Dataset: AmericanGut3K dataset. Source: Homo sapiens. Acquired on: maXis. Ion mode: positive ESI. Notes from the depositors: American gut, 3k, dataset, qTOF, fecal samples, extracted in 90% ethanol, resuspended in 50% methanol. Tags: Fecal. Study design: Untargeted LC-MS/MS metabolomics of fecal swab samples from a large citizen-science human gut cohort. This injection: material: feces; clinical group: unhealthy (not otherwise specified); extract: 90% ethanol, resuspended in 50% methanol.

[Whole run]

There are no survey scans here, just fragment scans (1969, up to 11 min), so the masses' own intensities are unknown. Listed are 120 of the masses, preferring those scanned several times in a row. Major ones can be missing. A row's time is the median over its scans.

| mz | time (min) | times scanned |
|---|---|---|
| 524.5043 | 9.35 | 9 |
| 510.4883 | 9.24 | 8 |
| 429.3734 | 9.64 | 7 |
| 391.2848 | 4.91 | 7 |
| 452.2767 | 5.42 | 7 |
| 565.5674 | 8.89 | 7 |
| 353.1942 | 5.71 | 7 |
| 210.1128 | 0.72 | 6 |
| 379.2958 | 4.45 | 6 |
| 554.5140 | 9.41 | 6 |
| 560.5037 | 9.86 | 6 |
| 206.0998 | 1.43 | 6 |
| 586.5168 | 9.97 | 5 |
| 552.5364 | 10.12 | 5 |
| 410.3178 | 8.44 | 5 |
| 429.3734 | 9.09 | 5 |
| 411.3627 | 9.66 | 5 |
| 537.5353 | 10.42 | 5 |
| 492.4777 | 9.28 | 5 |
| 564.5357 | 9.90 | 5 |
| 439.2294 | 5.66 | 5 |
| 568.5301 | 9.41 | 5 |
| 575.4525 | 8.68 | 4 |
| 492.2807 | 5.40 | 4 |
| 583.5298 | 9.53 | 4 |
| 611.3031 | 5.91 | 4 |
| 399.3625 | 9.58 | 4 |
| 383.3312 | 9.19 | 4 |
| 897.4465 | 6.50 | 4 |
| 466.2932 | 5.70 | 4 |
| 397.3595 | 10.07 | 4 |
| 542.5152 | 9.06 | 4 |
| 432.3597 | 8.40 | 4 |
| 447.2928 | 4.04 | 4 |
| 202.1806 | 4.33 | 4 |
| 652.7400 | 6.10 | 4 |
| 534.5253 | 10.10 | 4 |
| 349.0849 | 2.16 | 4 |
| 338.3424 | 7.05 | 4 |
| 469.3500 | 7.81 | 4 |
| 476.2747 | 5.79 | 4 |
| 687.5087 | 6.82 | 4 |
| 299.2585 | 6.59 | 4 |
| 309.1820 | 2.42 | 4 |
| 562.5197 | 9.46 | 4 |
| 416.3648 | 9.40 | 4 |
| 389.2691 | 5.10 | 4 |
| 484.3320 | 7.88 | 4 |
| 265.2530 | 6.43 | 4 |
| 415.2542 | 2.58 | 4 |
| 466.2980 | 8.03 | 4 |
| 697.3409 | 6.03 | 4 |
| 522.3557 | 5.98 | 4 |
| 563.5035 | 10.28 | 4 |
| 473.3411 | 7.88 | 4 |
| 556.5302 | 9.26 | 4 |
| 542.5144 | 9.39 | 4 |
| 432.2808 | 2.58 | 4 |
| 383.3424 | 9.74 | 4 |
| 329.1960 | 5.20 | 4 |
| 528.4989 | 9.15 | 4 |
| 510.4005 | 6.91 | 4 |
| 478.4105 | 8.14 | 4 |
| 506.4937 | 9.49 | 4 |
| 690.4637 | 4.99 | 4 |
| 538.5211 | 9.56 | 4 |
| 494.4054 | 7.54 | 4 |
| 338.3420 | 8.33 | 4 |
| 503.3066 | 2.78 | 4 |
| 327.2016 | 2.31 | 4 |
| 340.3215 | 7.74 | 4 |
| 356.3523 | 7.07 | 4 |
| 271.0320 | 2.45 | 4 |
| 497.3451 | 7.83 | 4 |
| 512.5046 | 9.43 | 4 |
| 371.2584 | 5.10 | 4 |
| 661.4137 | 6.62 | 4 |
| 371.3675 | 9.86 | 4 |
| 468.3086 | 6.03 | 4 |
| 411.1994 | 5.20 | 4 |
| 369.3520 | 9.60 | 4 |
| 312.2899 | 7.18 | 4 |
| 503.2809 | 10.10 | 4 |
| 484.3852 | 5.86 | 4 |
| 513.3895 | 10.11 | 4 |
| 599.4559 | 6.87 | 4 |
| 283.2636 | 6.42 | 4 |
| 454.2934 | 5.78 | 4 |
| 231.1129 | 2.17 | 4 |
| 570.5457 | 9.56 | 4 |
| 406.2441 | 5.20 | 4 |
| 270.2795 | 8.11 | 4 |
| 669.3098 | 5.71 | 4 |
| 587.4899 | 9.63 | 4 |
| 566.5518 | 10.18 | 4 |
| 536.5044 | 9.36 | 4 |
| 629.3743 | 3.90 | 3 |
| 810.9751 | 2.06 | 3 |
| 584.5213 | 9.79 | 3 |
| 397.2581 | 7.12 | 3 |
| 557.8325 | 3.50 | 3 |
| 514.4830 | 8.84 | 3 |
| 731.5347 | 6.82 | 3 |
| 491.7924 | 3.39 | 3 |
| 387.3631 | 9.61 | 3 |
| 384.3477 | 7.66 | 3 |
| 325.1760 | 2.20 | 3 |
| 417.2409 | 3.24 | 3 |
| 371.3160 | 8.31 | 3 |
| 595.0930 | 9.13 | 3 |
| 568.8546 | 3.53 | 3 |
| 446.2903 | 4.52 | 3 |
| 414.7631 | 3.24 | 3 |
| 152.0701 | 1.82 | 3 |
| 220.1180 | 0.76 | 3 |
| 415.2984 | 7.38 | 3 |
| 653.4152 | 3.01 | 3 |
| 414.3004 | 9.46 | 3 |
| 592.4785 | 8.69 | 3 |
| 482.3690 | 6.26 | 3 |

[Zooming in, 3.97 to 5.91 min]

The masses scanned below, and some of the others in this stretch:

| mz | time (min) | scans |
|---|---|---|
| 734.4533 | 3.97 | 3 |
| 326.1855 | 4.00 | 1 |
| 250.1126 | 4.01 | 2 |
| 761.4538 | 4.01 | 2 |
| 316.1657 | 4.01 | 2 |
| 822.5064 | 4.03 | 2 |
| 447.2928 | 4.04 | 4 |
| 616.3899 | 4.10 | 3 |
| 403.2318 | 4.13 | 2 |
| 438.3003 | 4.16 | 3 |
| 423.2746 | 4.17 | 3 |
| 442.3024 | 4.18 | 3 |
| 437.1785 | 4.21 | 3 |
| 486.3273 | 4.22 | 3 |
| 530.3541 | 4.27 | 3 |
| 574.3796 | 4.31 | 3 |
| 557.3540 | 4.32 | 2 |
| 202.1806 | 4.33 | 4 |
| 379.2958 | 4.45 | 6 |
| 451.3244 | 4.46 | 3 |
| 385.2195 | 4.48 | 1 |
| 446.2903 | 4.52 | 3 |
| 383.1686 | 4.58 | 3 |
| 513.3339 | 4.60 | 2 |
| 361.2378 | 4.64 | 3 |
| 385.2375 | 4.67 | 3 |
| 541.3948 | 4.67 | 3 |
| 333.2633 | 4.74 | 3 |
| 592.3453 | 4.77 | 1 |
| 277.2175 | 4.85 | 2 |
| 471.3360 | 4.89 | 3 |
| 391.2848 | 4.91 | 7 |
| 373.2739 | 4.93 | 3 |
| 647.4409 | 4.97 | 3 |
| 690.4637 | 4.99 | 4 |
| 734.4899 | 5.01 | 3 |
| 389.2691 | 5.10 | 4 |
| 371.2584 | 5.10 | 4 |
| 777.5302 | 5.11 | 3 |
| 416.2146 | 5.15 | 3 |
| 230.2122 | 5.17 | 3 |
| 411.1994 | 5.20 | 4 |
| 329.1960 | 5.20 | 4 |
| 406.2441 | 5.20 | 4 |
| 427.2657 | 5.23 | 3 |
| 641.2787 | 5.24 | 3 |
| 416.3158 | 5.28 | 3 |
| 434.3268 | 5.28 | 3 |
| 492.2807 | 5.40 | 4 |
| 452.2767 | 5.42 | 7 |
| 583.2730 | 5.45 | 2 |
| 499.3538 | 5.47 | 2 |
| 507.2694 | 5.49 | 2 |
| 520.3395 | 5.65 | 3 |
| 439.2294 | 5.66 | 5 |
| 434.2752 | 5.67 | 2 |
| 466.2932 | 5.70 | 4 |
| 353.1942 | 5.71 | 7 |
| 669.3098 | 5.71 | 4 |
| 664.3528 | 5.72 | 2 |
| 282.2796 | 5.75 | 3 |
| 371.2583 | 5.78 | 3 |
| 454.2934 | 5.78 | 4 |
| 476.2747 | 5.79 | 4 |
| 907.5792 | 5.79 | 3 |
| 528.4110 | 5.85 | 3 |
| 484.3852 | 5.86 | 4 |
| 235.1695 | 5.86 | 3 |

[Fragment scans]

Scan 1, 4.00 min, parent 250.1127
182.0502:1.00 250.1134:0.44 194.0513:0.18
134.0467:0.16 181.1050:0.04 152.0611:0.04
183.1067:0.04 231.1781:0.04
Ion C11H16N5S+, likely [M+H]+ of C11H15N5S; structure open. A better scan would help confirm this. Confidence 0.70.
Peak formulas, by exact mass: m/z 250.1134 C11H16N5S+ precursor; m/z 182.0502 C6H8N5S+ loss of C5H8; m/z 134.0467 C5H4N5+ loss of C6H12S
Ranked candidates for C11H15N5S [M+H]+: N-(3-methylbut-2-enyl)-2-methylsulfanyl-7H-purin-6-amine, CSc1nc(NCC=C(C)C)c2[nH]cnc2n1, p=17%; other, p=83%

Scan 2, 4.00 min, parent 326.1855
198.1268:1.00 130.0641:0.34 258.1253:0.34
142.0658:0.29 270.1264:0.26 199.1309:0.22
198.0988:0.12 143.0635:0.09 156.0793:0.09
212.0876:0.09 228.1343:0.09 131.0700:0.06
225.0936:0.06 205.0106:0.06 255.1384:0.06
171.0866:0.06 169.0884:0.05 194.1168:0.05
Best ion formula, uncertain: C19H24N3O2+.

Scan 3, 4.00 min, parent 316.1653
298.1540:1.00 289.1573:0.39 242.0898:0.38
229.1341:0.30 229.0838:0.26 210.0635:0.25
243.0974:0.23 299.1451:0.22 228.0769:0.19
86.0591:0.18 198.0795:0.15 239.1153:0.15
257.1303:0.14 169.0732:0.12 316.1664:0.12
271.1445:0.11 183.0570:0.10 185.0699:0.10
Best ion formula, uncertain: C17H22N3O3+.

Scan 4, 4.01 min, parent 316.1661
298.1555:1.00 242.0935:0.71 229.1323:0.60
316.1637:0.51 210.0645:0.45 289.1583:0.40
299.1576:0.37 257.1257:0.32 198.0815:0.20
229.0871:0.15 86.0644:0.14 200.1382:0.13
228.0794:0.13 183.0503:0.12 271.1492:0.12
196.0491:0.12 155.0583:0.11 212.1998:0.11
Losses from the precursor: H2O to 298.1555. Formula: undetermined. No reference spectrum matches.

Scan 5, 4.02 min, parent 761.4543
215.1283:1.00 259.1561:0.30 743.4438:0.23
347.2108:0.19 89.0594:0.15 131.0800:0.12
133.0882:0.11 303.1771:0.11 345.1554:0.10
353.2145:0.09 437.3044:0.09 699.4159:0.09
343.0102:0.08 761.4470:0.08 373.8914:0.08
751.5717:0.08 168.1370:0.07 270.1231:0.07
Ion C35H69O17+, likely [M+H]+ of C35H68O17; structure open. A better scan would help confirm this. Confidence 0.87.
Peak formulas, by exact mass: m/z 761.4470 C35H69O17+ precursor; m/z 743.4438 C35H67O16+ loss of H2O; m/z 699.4159 C33H63O15+ loss of C2H6O2; m/z 345.1554 C16H25O8+; m/z 215.1283 C11H19O4+; m/z 89.0594 C4H9O2+
Ranked candidates for C35H68O17 [M+H]+: O=C(O)CCCCCCCC(=O)OCCOCCOCCOCCOCCOCCOCCOCCOCCOCCOCCOCCOCCO (in silico), p=15%; other, p=85%

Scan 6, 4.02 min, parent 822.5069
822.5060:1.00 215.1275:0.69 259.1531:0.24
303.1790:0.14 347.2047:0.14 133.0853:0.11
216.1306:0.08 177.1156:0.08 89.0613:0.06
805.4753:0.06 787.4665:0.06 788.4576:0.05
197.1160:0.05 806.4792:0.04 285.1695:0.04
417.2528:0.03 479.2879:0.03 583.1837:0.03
Ion C37H76NO18+, likely [M+NH4]+ of C37H72O18; structure open. Confidence 0.88.
Peak formulas, by exact mass: m/z 822.5060 C37H76NO18+ precursor; m/z 285.1695 C15H25O5+; m/z 215.1275 C11H19O4+; m/z 177.1156 C11H15NO+•; m/z 133.0853 C6H13O3+
Ranked candidates for C37H72O18 [M+NH4]+: O=C(O)CCCCCCCC(=O)OCCOCCOCCOCCOCCOCCOCCOCCOCCOCCOCCOCCOCCOCCO (in silico), p=19%; other, p=81%

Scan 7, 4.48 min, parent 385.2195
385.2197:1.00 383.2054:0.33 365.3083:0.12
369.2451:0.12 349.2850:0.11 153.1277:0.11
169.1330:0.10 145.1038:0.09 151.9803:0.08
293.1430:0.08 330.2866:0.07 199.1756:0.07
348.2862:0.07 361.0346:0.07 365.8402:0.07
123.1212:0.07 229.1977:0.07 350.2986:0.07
Low-mass fragments fit 153.1277 C10H17O+. Formula: undetermined. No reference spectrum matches.

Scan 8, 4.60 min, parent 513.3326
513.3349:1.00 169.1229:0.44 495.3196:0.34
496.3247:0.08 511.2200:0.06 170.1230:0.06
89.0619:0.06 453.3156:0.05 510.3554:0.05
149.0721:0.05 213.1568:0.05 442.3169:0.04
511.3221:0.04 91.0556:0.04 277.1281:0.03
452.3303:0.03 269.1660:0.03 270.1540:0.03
Best ion formula, uncertain: C30H45N2O5+.

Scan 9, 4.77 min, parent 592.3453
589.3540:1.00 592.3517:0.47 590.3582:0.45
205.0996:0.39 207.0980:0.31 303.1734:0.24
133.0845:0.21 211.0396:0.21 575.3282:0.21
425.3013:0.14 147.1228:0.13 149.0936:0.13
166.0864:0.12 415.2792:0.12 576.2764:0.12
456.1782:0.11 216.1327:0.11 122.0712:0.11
Low-mass fragments fit 122.0712 C6H8N3+. Formula: undetermined. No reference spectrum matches.

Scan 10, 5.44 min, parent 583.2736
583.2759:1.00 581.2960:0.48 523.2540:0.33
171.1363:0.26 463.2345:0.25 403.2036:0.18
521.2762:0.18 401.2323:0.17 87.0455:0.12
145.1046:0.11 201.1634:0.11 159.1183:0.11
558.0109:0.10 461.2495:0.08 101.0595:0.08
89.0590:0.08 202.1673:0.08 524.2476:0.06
Best ion formula, uncertain: C27H44NaO12+. A better scan would help confirm this.

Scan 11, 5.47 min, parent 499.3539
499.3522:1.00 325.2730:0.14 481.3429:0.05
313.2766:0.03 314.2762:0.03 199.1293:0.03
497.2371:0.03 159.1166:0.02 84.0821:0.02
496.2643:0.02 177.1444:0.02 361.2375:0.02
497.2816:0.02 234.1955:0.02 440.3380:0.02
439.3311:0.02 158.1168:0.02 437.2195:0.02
Losses from the precursor: H2O to 481.3429. Ranked ion formulas (unconfirmed): C30H47N2O4+ 0.85. Top candidate: [M+H]+ of C30H46N2O4. Assuming C30H47N2O4+: fragment formulas: 481.3429 C30H45N2O3+, 439.3311 C28H43N2O2+, 361.2375 C22H33O4+, 325.2730 C20H37O3+, 159.1166 C12H15+, 158.1168 C8H16NO2+. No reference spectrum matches.

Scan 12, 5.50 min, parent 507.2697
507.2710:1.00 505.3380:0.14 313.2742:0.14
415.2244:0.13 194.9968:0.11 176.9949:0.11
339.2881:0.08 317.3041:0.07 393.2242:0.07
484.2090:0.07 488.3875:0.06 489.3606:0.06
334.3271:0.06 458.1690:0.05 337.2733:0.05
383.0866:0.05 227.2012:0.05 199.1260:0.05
Best ion formula, uncertain: C22H45NaO9P+. This ion alone may not settle the call.

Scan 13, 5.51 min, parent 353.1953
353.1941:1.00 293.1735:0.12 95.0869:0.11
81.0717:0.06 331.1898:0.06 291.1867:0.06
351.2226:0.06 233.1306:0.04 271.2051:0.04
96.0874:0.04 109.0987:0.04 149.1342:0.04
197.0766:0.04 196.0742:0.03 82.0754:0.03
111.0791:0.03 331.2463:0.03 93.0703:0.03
Losses from the precursor: C2H4O2 to 293.1735. Low-mass fragments fit 93.0703 C7H9+. Formula: undetermined. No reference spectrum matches.

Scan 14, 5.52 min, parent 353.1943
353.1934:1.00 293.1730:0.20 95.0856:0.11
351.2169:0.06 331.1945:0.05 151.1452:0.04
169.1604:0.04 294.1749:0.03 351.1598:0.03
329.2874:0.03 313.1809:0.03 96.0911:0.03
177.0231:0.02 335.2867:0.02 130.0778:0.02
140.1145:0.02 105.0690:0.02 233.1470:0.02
Composition C17H30NaO6+; not identified further. A better scan would help confirm this.

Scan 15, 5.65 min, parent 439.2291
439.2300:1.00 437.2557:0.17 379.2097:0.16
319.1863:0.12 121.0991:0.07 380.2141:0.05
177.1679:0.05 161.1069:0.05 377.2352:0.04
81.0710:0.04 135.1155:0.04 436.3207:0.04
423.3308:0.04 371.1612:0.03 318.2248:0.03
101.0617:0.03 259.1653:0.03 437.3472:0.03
Best ion formula, uncertain: C21H36NaO8+. A better scan would help confirm this.

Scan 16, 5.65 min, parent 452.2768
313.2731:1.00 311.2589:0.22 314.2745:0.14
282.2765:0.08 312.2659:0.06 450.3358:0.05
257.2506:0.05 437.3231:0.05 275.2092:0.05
Best ion formula, uncertain: C21H43NO7P+. Confidence 0.79.
Peak formulas, by exact mass: m/z 313.2731 C19H37O3+ loss of C2H6NO4P; m/z 311.2589 C19H35O3+ loss of C2H8NO4P

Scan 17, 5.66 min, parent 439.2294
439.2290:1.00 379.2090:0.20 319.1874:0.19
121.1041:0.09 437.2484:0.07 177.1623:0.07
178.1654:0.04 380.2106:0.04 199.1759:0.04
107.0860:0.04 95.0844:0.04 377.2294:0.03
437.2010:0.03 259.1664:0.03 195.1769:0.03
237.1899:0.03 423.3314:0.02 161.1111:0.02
Composition C21H36NaO8+; not identified further. A better scan would help confirm this. Confidence 0.90.
Peak formulas, by exact mass: m/z 439.2290 C21H36NaO8+ precursor; m/z 379.2090 C19H32NaO6+ loss of C2H4O2; m/z 377.2294 C20H34NaO5+ loss of CH2O3; m/z 319.1874 C17H28NaO4+ loss of C4H8O4; m/z 259.1664 C15H24NaO2+ loss of C6H12O6; m/z 107.0860 C8H11+

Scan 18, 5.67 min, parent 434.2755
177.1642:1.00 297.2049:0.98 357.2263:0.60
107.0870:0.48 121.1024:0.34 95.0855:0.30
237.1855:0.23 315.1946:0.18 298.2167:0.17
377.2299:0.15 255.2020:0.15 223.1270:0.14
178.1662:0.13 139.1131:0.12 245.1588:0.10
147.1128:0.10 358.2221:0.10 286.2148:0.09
Ion C21H40NO8+, likely [M+NH4]+ of C21H36O8; structure open.

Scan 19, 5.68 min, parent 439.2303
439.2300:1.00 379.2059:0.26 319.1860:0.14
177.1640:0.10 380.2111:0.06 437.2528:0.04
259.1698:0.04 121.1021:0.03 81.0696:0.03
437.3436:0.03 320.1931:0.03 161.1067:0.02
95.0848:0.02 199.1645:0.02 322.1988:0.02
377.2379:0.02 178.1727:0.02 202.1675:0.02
Elutes with scan 18, and together they fit one molecule, C21H36O8, as [M+NH4]+ there and [M+Na]+ here. That would make the ion C21H36NaO8+.

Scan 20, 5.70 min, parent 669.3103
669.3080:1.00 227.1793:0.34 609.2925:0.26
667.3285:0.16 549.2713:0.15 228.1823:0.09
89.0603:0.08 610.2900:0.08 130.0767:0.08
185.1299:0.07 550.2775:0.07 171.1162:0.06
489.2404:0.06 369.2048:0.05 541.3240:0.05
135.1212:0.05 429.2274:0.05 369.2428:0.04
Best ion formula, uncertain: C31H50NaO14+. A better scan would help confirm this. Confidence 0.85.
Peak formulas, by exact mass: m/z 669.3080 C31H50NaO14+ precursor; m/z 609.2925 C31H45O12+; m/z 549.2713 C29H41O10+; m/z 369.2428 C24H33O3+; m/z 369.2048 C21H30NaO4+; m/z 227.1793 C17H23+; m/z 171.1162 C13H15+; m/z 89.0603 C4H9O2+

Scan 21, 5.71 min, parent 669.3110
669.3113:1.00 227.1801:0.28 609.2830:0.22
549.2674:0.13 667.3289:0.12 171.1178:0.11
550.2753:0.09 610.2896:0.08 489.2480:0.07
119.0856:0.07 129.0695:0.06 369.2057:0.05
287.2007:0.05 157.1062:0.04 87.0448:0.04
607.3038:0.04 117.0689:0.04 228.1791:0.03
Best ion formula, uncertain: C31H50NaO14+. Confidence 0.71.
Peak formulas, by exact mass: m/z 669.3113 C31H50NaO14+ precursor; m/z 550.2753 C27H43NaO10+•; m/z 549.2674 C27H42NaO10+ loss of C4H8O4; m/z 489.2480 C25H38NaO8+ loss of C6H12O6; m/z 287.2007 C19H27O2+; m/z 227.1801 C17H23+; m/z 171.1178 C13H15+; m/z 129.0695 C10H9+; m/z 119.0856 C9H11+; m/z 87.0448 C4H7O2+

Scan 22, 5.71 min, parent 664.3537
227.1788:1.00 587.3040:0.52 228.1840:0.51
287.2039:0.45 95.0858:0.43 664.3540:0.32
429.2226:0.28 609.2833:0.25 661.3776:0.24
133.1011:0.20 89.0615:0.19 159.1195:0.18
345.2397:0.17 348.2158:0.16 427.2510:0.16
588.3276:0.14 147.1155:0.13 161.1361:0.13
Best ion formula, uncertain: C31H54NO14+. This ion alone may not settle the call.

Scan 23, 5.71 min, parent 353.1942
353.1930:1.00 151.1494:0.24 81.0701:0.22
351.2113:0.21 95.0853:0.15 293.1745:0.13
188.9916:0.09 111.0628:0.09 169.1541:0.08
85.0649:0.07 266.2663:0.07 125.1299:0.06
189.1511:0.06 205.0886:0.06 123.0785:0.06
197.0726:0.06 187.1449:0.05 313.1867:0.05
Composition C17H30NaO6+; not identified further. A better scan would help confirm this.

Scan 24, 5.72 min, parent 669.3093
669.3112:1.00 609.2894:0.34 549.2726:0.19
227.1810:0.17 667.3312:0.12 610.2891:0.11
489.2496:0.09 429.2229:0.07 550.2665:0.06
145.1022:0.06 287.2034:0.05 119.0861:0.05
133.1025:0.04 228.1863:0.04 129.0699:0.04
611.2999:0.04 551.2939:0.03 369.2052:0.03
Best ion formula, uncertain: C31H50NaO14+. A better scan would help confirm this.

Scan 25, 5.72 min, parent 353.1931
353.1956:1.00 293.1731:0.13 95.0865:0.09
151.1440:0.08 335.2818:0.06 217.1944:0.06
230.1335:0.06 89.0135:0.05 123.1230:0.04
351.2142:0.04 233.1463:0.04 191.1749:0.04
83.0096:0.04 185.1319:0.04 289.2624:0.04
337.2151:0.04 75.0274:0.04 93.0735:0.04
Best ion formula, uncertain: C17H30NaO6+. A better scan would help confirm this.

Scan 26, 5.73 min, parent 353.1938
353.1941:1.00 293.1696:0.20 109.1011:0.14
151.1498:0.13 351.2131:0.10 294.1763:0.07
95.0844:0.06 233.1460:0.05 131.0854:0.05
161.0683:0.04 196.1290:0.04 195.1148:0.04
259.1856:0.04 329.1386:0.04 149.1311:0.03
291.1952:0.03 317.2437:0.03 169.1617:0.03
Best ion formula, uncertain: C17H30NaO6+. A better scan would help confirm this.

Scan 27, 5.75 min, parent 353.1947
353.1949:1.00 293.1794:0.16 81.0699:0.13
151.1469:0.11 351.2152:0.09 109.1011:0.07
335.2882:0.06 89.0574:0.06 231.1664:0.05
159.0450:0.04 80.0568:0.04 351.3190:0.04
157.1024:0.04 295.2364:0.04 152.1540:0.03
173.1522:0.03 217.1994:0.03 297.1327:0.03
Composition C17H30NaO6+; not identified further. A better scan would help confirm this.

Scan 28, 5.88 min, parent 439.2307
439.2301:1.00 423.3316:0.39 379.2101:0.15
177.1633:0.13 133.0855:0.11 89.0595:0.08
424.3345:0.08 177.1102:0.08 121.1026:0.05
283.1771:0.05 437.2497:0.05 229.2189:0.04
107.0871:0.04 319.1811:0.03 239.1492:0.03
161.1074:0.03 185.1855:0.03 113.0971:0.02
This mass peaks at the same time as that of scan 18, and together they fit one molecule, C21H36O8, as [M+NH4]+ there and [M+Na]+ here. That would make the ion C21H36NaO8+.

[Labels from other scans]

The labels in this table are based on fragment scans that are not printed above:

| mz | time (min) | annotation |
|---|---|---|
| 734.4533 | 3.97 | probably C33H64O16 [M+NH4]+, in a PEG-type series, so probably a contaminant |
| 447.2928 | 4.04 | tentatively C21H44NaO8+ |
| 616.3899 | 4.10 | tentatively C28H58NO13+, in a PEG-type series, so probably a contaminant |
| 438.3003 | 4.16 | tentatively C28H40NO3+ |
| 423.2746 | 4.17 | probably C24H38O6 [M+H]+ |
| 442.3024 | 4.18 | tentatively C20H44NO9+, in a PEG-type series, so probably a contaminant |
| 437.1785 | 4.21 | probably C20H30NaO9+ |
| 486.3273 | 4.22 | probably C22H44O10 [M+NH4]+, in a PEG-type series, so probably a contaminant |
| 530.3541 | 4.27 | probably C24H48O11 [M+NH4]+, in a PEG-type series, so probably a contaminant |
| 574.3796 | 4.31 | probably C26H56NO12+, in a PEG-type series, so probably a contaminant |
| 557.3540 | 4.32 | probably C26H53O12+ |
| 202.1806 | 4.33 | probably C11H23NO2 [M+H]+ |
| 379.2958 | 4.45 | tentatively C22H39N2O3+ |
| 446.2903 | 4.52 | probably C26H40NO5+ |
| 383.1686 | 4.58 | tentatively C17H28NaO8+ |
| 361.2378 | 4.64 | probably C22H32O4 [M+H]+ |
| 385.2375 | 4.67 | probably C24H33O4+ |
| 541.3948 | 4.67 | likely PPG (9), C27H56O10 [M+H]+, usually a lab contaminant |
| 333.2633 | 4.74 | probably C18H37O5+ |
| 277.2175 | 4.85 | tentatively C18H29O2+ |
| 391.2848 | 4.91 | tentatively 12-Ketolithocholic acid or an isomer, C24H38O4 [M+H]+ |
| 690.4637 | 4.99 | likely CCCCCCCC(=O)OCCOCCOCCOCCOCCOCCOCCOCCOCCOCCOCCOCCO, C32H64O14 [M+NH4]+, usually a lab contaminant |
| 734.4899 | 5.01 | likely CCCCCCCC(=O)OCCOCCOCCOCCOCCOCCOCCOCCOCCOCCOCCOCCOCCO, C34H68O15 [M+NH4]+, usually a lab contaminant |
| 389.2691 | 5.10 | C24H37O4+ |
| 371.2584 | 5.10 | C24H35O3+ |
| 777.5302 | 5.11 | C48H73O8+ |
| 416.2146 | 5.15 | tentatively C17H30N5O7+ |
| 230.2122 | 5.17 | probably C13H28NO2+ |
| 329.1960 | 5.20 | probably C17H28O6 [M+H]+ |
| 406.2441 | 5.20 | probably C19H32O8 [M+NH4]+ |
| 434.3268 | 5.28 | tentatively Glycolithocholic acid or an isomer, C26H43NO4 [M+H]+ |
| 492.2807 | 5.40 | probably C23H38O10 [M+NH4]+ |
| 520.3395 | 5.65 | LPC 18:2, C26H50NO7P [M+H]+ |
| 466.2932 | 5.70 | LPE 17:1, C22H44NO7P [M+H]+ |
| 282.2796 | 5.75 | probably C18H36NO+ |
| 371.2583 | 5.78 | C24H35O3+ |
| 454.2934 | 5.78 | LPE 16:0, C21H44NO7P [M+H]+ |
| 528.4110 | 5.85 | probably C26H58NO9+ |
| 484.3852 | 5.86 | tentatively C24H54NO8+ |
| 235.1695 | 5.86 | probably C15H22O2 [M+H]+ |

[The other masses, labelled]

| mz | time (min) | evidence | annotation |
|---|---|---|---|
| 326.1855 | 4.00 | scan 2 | tentatively C19H24N3O2+ |
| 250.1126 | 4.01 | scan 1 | probably C11H15N5S [M+H]+ |
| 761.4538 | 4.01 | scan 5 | probably C35H68O17 [M+H]+, in a PEG-type series, so probably a contaminant |
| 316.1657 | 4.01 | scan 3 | tentatively C17H22N3O3+ |
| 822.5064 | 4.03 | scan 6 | probably C37H72O18 [M+NH4]+, in a PEG-type series, so probably a contaminant |
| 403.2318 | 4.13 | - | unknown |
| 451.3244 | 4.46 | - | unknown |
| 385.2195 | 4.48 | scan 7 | unknown |
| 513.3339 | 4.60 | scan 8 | tentatively C30H45N2O5+ |
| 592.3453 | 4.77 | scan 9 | unknown |
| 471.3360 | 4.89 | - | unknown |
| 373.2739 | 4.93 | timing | probably [M+H-H2O]+ of the molecule that gives 391.2848 (tentatively 12-Ketolithocholic acid or an isomer) |
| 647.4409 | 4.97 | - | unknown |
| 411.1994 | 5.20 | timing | probably [M+Na]+ of the molecule that gives 406.2441 (C19H32O8) |
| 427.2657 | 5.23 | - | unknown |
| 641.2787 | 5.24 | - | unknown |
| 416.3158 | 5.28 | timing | probably [M+H-H2O]+ of the molecule that gives 434.3268 (tentatively Glycolithocholic acid or an isomer) |
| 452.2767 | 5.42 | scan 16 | tentatively C21H43NO7P+ |
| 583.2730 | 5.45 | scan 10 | tentatively C27H44NaO12+ |
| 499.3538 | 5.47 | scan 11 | unknown |
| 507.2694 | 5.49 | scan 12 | tentatively C22H45NaO9P+ |
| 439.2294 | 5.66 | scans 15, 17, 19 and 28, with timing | probably [M+Na]+ of the molecule that gives 434.2752 (C21H36O8) |
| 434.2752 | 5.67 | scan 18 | probably C21H36O8 [M+NH4]+ |
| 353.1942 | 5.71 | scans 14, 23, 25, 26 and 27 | probably C17H30NaO6+ |
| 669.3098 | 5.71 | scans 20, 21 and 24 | tentatively C31H50NaO14+ |
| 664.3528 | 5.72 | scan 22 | tentatively C31H54NO14+ |
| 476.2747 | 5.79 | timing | probably [M+Na]+ of the molecule that gives 454.2934 (LPE 16:0) |
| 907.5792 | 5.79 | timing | probably [2M+H]+ of the molecule that gives 454.2934 (LPE 16:0) |

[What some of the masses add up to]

- At 4.91 min, 2 masses probably come from one molecule, tentatively 12-Ketolithocholic acid or an isomer (C24H38O4): 391.2848 [M+H]+ and 373.2739 [M+H-H2O]+.
- At 5.20 min, 2 masses probably come from one molecule, C19H32O8: 406.2441 [M+NH4]+ and 411.1994 [M+Na]+.
- At 5.28 min, 2 masses probably come from one molecule, tentatively Glycolithocholic acid or an isomer (C26H43NO4): 434.3268 [M+H]+ and 416.3158 [M+H-H2O]+.
- At 5.67 min, 2 masses probably come from one molecule, C21H36O8: 434.2752 [M+NH4]+ and 439.2294 [M+Na]+.
- At 5.78 min, 3 masses probably come from one molecule, LPE 16:0 (C21H44NO7P): 454.2934 [M+H]+, 476.2747 [M+Na]+ and 907.5792 [2M+H]+.